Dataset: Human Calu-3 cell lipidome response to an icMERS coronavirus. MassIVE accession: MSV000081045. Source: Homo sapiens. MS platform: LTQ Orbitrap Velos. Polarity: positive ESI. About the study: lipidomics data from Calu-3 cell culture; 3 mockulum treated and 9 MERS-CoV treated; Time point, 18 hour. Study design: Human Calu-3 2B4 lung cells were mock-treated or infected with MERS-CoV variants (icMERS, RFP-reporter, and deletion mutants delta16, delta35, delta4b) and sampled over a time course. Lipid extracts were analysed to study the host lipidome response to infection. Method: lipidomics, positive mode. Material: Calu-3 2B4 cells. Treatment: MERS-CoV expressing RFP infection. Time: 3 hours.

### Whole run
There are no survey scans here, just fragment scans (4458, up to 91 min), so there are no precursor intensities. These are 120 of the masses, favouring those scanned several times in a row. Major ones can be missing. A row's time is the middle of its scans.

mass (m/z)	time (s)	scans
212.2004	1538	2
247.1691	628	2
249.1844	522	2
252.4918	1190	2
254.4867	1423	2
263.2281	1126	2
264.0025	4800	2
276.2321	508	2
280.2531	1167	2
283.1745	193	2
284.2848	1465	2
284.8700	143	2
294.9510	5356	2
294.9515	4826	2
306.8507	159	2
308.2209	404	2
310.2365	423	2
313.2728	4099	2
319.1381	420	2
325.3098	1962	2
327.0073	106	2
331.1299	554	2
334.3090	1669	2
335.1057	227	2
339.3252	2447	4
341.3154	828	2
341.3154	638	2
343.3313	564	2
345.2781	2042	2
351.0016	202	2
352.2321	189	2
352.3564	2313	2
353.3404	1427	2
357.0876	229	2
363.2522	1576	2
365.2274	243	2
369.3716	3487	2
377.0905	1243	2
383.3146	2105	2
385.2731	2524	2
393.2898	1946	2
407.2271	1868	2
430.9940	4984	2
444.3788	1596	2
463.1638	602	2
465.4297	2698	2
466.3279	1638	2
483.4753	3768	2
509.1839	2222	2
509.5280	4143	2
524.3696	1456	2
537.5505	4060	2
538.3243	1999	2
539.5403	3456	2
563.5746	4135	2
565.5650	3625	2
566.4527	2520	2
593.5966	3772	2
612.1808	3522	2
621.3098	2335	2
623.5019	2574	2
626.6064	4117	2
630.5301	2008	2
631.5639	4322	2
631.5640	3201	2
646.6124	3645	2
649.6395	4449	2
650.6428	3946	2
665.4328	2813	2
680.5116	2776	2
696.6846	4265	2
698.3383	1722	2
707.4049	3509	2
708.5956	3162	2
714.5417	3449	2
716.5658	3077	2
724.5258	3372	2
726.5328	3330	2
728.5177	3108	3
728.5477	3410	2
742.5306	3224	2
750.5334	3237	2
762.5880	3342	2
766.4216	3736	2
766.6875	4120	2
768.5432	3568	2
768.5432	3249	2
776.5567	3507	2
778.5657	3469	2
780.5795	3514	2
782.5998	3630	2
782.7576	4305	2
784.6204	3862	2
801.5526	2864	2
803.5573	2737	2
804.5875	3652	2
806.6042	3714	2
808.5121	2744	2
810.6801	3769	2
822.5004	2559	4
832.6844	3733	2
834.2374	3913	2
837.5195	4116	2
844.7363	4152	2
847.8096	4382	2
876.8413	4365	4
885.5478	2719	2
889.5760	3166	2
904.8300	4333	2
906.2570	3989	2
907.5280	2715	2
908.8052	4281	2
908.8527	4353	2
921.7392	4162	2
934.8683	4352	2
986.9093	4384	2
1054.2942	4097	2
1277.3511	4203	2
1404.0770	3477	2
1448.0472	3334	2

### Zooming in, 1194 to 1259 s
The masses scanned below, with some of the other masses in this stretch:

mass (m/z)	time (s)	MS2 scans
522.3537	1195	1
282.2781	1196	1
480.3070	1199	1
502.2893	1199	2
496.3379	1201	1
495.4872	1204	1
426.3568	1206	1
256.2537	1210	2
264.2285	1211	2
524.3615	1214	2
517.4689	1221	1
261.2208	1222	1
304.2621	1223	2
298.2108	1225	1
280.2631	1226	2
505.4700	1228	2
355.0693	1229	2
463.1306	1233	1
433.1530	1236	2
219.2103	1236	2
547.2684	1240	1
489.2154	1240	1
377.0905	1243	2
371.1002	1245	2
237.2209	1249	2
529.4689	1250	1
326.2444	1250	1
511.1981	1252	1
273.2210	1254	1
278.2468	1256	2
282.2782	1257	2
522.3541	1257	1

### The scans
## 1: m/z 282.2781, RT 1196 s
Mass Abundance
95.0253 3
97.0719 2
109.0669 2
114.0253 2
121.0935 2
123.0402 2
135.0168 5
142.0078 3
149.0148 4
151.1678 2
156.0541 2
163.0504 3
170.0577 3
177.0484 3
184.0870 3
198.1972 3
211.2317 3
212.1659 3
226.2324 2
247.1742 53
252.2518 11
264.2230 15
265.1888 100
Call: Ion formula C18H36NO+; adduct and structure open. A better scan would help confirm this.

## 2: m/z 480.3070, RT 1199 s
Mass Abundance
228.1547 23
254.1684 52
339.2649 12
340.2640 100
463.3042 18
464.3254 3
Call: Ion formula probably C23H47NO7P+. A better scan would help confirm this.

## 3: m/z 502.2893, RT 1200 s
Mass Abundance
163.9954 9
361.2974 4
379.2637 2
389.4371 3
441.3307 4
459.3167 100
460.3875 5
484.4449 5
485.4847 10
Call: Ion formula C23H46NNaO7P+; adduct and structure open. A better scan would help confirm this.

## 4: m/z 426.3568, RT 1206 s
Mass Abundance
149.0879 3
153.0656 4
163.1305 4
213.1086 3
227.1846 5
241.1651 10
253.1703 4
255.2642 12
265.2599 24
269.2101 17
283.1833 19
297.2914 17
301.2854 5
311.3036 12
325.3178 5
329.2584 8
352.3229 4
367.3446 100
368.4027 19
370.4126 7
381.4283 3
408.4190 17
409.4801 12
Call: Ion formula probably C25H48NO4+.

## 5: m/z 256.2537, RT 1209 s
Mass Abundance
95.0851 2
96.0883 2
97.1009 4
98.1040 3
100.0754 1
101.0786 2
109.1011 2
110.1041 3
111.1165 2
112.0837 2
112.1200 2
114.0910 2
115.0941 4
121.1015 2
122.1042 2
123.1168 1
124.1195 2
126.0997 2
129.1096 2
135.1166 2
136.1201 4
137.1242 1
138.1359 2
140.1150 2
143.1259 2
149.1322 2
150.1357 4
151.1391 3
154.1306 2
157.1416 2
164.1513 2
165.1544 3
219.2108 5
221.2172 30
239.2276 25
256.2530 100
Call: Mass differences fit NH3 to 239.2276, H2O + NH3 to 221.2172.

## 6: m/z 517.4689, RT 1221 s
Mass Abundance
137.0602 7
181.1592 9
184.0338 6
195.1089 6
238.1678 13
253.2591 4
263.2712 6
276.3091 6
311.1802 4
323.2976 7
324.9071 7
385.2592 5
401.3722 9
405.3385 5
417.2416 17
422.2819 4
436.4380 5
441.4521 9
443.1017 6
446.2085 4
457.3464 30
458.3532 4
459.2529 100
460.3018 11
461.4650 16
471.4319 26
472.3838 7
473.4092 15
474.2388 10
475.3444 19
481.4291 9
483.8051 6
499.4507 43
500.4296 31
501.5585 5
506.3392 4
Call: Ion formula probably C31H62N2NaO2+. Another ion of the same compound would help confirm this.

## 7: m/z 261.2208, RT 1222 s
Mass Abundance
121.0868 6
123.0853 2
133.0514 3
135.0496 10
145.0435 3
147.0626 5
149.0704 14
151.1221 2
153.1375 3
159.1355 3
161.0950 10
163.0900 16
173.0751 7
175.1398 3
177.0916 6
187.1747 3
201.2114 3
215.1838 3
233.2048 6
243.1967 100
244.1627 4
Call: Ion formula C18H29O+; adduct and structure open. A better scan would help confirm this. Some main peaks are unassigned, so the spectrum may be mixed.

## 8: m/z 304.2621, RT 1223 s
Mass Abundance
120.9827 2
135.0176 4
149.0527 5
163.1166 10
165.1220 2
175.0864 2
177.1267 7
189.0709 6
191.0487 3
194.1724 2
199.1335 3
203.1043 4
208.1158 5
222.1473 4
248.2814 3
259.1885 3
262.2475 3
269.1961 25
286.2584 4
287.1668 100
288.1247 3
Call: Ion formula C20H34NO+; adduct and structure open. A better scan would help confirm this. Some main peaks are unassigned, so the spectrum may be mixed.

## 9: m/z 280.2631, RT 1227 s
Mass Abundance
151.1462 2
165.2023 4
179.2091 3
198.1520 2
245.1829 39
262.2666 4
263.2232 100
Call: Ion formula probably C18H34NO+.

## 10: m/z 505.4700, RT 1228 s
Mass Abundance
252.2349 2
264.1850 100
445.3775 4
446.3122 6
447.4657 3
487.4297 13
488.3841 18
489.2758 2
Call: Ion formula probably C30H62N2NaO2+. Another ion of the same compound would help confirm this.

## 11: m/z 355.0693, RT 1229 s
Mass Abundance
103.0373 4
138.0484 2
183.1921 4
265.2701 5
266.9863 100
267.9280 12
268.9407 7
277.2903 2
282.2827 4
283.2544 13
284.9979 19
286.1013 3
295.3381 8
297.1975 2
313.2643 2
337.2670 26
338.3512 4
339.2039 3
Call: Reads as siloxane background ion. A better scan would help confirm this.

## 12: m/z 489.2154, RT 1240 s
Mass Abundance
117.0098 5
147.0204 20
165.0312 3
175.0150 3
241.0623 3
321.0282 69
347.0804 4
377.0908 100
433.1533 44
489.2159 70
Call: Mass differences fit C4H8 to 433.1533. Candidate ion formulas, none certain: C28H35NaO4P+, score 0.23.

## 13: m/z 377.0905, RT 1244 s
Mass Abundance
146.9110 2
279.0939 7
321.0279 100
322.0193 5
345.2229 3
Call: Reads as calcium adduct ion (CaC17H21O7+). A better scan would help confirm this.

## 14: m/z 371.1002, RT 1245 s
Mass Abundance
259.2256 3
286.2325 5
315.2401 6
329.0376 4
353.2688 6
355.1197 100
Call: Reads as siloxane background ion. A better scan would help confirm this.

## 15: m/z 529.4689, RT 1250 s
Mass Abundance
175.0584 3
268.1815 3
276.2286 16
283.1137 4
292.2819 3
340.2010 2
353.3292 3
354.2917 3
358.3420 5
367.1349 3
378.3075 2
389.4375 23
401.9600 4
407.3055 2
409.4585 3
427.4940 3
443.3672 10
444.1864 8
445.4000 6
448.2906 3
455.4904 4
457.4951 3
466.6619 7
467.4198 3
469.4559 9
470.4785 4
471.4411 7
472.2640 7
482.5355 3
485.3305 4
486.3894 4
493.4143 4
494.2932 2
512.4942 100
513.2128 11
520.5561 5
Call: Ion formula C32H62N2NaO2+; adduct and structure open. Another ion of the same compound would help confirm this. Some main peaks are unassigned, so the spectrum may be mixed.

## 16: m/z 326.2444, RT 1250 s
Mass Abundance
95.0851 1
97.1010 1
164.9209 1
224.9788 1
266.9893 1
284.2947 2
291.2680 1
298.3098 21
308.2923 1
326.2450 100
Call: Ion formula C20H33NNaO+; adduct and structure open. Another ion of the same compound would help confirm this.

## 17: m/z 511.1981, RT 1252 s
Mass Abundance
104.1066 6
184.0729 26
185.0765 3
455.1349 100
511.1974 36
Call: Mass differences fit C4H8 to 455.1349. Low-mass fragments fit 104.1066 C5H14NO+.

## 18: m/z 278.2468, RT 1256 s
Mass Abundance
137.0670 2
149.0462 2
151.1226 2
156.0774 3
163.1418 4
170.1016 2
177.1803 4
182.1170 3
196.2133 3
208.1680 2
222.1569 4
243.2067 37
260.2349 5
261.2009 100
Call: Ion formula C18H32NO+; adduct and structure open. A better scan would help confirm this. Some main peaks are unassigned, so the spectrum may be mixed.

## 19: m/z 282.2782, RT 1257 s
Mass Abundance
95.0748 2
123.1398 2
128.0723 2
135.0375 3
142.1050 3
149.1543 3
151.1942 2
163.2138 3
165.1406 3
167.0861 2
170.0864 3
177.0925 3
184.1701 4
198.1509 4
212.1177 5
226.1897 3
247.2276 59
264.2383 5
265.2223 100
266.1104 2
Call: Ion formula probably C18H36NO+.

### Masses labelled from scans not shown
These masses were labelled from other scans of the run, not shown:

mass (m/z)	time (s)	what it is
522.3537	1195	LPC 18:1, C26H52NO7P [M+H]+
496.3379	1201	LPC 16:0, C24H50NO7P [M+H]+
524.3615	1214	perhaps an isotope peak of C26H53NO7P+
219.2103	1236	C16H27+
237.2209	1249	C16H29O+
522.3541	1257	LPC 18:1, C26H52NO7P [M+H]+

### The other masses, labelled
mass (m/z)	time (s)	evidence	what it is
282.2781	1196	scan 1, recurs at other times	probably C18H36NO+ (perhaps background, or a peak's tail)
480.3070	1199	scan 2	tentatively C23H47NO7P+
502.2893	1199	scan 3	probably C23H46NNaO7P+
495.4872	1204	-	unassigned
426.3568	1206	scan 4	tentatively C25H48NO4+
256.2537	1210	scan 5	unassigned
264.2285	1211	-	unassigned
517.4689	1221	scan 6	tentatively C31H62N2NaO2+
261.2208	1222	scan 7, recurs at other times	probably C18H29O+ (the spectrum may be mixed) (perhaps background, or a peak's tail)
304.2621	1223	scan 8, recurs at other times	probably C20H34NO+ (the spectrum may be mixed) (perhaps background, or a peak's tail)
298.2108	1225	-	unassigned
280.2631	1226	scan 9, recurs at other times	tentatively C18H34NO+ (perhaps background, or a peak's tail)
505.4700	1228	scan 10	tentatively C30H62N2NaO2+
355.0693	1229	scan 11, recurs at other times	probably a siloxane background ion (perhaps background, or a peak's tail)
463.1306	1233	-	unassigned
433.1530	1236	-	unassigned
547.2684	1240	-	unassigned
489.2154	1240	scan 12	unassigned
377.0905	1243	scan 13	probably a calcium adduct ion
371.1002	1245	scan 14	probably a siloxane background ion
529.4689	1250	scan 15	probably C32H62N2NaO2+ (the spectrum may be mixed)
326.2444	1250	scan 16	probably C20H33NNaO+
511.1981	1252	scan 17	unassigned
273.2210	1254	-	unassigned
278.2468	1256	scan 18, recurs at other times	probably C18H32NO+ (the spectrum may be mixed) (perhaps background, or a peak's tail)
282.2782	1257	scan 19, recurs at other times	tentatively C18H36NO+ (perhaps background, or a peak's tail)